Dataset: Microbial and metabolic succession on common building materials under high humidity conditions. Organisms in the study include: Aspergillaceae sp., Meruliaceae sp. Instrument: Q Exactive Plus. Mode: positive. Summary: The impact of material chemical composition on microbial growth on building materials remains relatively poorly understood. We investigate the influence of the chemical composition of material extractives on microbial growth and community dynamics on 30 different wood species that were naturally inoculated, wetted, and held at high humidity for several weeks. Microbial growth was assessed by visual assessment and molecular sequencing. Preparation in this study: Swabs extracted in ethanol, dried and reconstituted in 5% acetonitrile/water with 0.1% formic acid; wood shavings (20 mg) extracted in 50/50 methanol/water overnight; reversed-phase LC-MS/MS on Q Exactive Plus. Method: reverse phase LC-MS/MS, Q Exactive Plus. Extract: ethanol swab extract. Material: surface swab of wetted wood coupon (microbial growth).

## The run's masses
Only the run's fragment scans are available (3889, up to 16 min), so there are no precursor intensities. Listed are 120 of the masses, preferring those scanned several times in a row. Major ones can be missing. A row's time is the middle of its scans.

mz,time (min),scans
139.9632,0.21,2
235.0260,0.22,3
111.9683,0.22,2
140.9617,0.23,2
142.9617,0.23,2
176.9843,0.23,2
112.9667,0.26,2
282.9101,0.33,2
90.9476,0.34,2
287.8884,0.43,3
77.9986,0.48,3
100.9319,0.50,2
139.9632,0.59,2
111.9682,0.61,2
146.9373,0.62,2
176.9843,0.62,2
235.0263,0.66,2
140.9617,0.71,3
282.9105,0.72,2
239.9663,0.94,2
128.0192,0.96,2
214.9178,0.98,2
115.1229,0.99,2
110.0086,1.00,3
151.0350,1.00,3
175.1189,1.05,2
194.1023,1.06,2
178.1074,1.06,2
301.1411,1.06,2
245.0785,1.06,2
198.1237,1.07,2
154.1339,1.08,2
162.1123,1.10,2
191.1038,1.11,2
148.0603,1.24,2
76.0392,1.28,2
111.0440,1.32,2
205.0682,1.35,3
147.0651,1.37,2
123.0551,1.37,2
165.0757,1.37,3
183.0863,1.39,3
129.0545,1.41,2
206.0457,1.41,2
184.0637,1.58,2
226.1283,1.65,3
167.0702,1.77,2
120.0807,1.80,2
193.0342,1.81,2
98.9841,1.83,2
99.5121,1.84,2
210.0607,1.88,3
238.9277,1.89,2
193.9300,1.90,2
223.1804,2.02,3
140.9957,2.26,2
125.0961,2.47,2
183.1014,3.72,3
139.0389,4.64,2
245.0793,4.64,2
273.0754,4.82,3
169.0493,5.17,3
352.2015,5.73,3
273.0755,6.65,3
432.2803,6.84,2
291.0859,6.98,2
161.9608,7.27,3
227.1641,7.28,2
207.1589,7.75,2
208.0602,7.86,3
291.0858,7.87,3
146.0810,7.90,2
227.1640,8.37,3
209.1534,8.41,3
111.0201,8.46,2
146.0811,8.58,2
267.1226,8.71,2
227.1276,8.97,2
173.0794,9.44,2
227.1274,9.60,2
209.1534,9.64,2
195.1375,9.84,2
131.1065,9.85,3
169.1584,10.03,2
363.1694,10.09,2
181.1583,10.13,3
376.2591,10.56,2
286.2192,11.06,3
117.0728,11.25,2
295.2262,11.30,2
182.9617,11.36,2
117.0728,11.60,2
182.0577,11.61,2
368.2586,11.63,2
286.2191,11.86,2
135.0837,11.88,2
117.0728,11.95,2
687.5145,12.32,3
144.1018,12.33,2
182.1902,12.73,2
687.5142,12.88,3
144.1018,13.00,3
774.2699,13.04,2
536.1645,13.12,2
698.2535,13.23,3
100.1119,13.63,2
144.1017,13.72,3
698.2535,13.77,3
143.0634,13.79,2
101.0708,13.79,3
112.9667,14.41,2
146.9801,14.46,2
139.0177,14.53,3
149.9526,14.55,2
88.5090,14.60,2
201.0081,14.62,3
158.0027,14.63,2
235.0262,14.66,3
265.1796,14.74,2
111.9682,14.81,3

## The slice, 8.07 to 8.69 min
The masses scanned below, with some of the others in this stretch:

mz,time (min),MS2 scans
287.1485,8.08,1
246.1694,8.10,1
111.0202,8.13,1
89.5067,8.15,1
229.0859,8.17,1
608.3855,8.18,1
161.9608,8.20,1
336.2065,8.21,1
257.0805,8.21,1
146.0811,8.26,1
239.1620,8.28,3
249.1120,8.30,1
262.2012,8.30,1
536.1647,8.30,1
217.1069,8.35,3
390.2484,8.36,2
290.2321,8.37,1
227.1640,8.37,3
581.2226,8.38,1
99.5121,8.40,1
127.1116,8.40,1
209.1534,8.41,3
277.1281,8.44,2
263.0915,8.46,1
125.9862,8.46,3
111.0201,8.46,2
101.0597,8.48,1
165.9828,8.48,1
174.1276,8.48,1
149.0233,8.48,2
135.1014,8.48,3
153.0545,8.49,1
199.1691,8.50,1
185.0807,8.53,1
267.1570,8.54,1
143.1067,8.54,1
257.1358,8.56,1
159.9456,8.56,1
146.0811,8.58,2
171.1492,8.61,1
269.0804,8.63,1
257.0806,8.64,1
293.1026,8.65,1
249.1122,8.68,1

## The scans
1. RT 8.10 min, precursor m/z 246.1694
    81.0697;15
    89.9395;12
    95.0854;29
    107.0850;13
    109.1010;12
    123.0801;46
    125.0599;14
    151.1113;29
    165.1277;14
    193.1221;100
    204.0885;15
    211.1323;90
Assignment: The ion is C12H24NO4+.
Fragment ions:
211.1323 = C12H19O3+ (H2O + NH3 lost)
193.1221 = C12H17O2+ (2 H2O + NH3 lost)
165.1277 = C11H17O+
151.1113 = C10H15O+
125.0599 = C7H9O2+
123.0801 = C8H11O+
109.1010 = C8H13+
107.0850 = C8H11+
95.0854 = C7H11+
81.0697 = C6H9+

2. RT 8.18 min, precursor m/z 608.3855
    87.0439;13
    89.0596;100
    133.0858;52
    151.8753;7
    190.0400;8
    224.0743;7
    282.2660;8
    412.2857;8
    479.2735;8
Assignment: [M+NH4]+ of C26H54O14: HO-PEG13-OH, OCCOCCOCCOCCOCCOCCOCCOCCOCCOCCOCCOCCOCCO.
Candidates for C26H54O14 [M+NH4]+, with the chance of each:
HO-PEG13-OH, OCCOCCOCCOCCOCCOCCOCCOCCOCCOCCOCCOCCOCCO: 0.94
none of these: 0.06
Fragment ions:
133.0858 = C6H13O3+ from *CCOCCOCCO
89.0596 = C4H9O2+ from *CCOCCO
87.0439 = C4H7O2+

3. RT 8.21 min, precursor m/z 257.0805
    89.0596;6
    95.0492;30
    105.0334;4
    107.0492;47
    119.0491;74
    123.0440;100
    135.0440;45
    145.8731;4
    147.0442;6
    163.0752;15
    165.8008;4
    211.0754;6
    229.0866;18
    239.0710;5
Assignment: C15H13O4+; most likely C15H12O4 as [M+H]+. No structure assigned.
Fragment ions:
239.0710 = C15H11O3+ (H2O lost)
229.0866 = C14H13O3+ (CO lost)
211.0754 = C14H11O2+ (CH2O2 lost)
147.0442 = C9H7O2+
135.0440 = C8H7O2+
123.0440 = C7H7O2+
119.0491 = C8H7O+
107.0492 = C7H7O+
105.0334 = C7H5O+
95.0492 = C6H7O+

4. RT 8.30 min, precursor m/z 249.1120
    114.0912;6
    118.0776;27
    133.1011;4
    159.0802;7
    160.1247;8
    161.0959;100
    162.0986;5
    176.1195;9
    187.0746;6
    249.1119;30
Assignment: The ion is C14H17O4+.
Fragment ions:
249.1119 = C14H17O4+ (precursor)
187.0746 = C12H11O2+ (C2H6O2 lost)
161.0959 = C11H13O+ (C3H4O3 lost)
159.0802 = C11H11O+ (C3H6O3 lost)
133.1011 = C10H13+
118.0776 = C9H10+•

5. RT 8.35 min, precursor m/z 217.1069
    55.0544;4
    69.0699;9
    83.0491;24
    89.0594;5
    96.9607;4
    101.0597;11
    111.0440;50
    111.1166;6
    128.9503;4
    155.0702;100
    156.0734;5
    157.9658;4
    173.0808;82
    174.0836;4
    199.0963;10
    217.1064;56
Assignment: The ion is C10H17O5+.
Fragment ions:
217.1064 = C10H17O5+ (precursor)
199.0963 = C10H15O4+ (H2O lost)
173.0808 = C8H13O4+ (C2H4O lost)
155.0702 = C8H11O3+ (C2H6O2 lost)
111.1166 = C8H15+
111.0440 = C6H7O2+
101.0597 = C5H9O2+
89.0594 = C4H9O2+
83.0491 = C5H7O+
69.0699 = C5H9+
55.0544 = C4H7+

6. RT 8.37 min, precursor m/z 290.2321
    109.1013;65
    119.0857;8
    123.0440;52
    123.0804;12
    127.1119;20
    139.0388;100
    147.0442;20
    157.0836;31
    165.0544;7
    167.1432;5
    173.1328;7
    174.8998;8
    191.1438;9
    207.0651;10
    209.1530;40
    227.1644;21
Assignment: Best ion formula, uncertain: C15H32NO4+.
Fragment ions:
227.1644 = C13H23O3+
209.1530 = C13H21O2+
191.1438 = C13H19O+
173.1328 = C13H17+
127.1119 = C8H15O+
123.0804 = C8H11O+
123.0440 = C7H7O2+
119.0857 = C9H11+
109.1013 = C8H13+

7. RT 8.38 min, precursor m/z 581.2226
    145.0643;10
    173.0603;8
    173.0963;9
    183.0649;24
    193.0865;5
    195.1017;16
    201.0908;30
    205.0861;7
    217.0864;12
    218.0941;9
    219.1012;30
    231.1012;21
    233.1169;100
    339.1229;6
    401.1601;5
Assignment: The ion is C28H37O13+.
Fragment ions:
401.1601 = C22H25O7+
339.1229 = C20H19O5+
233.1169 = C14H17O3+
231.1012 = C14H15O3+
219.1012 = C13H15O3+
217.0864 = C13H13O3+
205.0861 = C12H13O3+
201.0908 = C13H13O2+
195.1017 = C11H15O3+
193.0865 = C11H13O3+
183.0649 = C9H11O4+
173.0963 = C12H13O+
173.0603 = C11H9O2+
145.0643 = C10H9O+

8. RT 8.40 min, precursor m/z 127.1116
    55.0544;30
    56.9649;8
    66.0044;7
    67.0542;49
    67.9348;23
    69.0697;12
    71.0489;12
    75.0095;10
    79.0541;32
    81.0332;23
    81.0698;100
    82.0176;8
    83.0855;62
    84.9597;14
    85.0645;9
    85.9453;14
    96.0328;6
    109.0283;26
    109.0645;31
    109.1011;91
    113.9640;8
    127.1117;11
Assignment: C8H15O+; most likely C8H14O as [M+H]+. No structure assigned.
Fragment ions:
127.1117 = C8H15O+ (precursor)
109.1011 = C8H13+ (H2O lost)
85.0645 = C5H9O+ (C3H6 lost)
83.0855 = C6H11+ (C2H4O lost)
81.0698 = C6H9+ (C2H6O lost)
79.0541 = C6H7+
71.0489 = C4H7O+ (C4H8 lost)
69.0697 = C5H9+ (C3H6O lost)
67.0542 = C5H7+ (C3H8O lost)
55.0544 = C4H7+ (C4H8O lost)

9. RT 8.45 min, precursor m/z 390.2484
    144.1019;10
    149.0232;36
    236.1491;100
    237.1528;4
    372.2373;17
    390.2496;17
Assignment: Precursor loses H2O to 372.2373. Small ions: 144.1019 C7H14NO2+. Formula: undetermined. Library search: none.

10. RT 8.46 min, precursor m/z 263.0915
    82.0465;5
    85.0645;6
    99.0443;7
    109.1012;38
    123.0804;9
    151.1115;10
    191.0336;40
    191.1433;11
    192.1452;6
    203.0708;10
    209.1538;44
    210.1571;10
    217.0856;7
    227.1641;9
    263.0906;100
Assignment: C14H15O5+; most likely C14H14O5 as [M+H]+. No structure assigned.

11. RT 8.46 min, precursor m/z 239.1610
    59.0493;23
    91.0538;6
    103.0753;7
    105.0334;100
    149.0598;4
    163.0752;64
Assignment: Best ion formula, uncertain: C12H24NaO3+. The call may need more than this one scan.

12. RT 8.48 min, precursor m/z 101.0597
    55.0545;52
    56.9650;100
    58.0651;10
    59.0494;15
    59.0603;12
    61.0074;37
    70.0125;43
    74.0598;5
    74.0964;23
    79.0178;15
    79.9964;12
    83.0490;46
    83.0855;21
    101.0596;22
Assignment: The ion is C5H9O2+. Possibly formed in the source. Some main peaks are unassigned, so the spectrum may be mixed.

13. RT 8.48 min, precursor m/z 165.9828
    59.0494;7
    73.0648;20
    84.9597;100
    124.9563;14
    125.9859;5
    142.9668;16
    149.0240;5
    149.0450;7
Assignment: Likely inorganic or metal-containing ion.

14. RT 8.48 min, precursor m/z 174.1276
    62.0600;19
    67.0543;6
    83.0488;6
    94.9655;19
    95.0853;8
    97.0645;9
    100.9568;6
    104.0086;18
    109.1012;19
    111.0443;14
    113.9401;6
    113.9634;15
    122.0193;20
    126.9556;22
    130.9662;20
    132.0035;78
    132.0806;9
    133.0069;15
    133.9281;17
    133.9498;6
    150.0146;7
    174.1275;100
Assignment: The ion is C12H16N+. A better scan would help confirm this. Some main peaks are unassigned, so the spectrum may be mixed.

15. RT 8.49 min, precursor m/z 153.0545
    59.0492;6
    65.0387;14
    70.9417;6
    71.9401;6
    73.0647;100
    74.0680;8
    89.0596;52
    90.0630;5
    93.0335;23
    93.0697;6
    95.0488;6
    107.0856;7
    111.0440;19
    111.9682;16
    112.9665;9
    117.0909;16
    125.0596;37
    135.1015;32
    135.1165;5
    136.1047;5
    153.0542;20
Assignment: The ion is C8H9O3+.

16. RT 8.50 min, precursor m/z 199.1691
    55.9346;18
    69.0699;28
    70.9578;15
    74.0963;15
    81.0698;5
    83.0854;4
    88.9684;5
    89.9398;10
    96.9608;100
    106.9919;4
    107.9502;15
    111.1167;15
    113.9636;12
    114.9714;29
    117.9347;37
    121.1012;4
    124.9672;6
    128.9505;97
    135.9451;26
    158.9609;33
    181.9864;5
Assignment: Best ion formula, uncertain: C12H23O2+. Some main peaks are unassigned, so the spectrum may be mixed.

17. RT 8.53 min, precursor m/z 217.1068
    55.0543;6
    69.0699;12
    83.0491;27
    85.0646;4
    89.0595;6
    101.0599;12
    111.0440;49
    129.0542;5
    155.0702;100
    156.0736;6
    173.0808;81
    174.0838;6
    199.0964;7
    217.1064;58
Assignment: The ion is C10H17O5+.
Fragment ions:
217.1064 = C10H17O5+ (precursor)
199.0964 = C10H15O4+ (H2O lost)
173.0808 = C8H13O4+ (C2H4O lost)
155.0702 = C8H11O3+ (C2H6O2 lost)
129.0542 = C6H9O3+ (C4H8O2 lost)
111.0440 = C6H7O2+
101.0599 = C5H9O2+
89.0595 = C4H9O2+
85.0646 = C5H9O+
83.0491 = C5H7O+
69.0699 = C5H9+
55.0543 = C4H7+

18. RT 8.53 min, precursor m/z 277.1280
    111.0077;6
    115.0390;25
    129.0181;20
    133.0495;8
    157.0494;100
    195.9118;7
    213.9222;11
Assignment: Neutral formula C12H20O7 ([M+H]+); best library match Triethyl citrate, SMILES OC(CC(=O)OCC)(CC(=O)OCC)C(=O)OCC. Stereochemistry is not determined.
Fragment ions:
157.0494 = C7H9O4+
133.0495 = C5H9O4+
129.0181 = C5H5O4+
115.0390 = C5H7O3+
111.0077 = C5H3O3+

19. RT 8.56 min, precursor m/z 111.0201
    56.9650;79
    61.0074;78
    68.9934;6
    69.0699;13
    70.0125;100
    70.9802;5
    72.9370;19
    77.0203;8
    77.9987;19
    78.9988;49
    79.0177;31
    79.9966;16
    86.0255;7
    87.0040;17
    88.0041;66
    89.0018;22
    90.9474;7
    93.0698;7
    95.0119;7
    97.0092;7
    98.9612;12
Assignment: Formula: undetermined. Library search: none.

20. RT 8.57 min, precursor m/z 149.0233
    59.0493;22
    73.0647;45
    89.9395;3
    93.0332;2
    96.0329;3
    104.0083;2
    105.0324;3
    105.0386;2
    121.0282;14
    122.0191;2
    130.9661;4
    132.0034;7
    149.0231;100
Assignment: Best ion formula, uncertain: C8H5O3+. Possibly formed in the source.

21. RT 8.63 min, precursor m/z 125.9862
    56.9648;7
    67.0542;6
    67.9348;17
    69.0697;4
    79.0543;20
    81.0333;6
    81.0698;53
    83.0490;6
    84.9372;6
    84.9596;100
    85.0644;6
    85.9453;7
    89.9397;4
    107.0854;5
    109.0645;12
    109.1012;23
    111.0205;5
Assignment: Formula: undetermined. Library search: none.

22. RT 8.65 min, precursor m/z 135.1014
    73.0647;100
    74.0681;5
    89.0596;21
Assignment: The ion is C6H15O3+. Likely class: Organooxygen compounds.
Fragment ions:
89.0596 = C4H9O2+ (C2H6O lost)
73.0647 = C4H9O+ (C2H6O2 lost)

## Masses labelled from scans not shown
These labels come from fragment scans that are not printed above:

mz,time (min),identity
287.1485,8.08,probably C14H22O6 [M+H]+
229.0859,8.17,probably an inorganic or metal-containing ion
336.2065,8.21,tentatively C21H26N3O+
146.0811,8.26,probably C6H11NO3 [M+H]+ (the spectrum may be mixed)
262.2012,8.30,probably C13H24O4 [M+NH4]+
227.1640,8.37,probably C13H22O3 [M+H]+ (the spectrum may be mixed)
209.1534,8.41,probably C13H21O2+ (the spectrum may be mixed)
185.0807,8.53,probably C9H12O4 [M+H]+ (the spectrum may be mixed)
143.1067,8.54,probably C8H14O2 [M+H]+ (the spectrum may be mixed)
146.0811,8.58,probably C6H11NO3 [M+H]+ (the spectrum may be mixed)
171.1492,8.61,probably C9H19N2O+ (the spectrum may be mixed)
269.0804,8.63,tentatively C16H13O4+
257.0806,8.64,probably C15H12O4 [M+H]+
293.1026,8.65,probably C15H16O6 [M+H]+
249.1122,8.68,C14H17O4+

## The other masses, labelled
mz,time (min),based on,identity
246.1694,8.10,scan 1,C12H24NO4+
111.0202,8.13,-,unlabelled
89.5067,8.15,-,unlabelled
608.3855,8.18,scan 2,"HO-PEG13-OH, C26H54O14 [M+NH4]+, usually a lab contaminant"
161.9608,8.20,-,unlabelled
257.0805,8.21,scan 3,probably C15H12O4 [M+H]+
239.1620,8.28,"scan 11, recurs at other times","tentatively C12H24NaO3+ (perhaps background, or a peak's tail)"
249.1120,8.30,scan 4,C14H17O4+
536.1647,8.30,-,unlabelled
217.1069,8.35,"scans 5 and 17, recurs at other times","C10H17O5+ (perhaps background, or a peak's tail)"
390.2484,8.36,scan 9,unlabelled
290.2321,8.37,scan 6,tentatively C15H32NO4+
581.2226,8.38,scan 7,C28H37O13+
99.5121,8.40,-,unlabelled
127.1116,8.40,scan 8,probably C8H14O [M+H]+
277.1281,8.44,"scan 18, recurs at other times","putatively Triethyl citrate, C12H20O7 [M+H]+, usually a lab contaminant (perhaps background, or a peak's tail)"
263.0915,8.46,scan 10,probably C14H14O5 [M+H]+
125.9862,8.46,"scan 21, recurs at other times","unlabelled (perhaps background, or a peak's tail)"
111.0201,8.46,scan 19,unlabelled
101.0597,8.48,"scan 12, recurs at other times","probably C5H9O2+ (the spectrum may be mixed) (perhaps background, or a peak's tail)"
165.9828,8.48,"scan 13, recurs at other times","probably an inorganic or metal-containing ion (perhaps background, or a peak's tail)"
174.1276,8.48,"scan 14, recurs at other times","probably C12H16N+ (the spectrum may be mixed) (perhaps background, or a peak's tail)"
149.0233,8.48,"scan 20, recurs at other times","tentatively C8H5O3+ (perhaps background, or a peak's tail)"
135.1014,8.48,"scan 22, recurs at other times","C6H15O3+ (perhaps background, or a peak's tail)"
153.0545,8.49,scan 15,probably C8H9O3+
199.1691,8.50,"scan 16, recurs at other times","tentatively C12H23O2+ (the spectrum may be mixed) (perhaps background, or a peak's tail)"
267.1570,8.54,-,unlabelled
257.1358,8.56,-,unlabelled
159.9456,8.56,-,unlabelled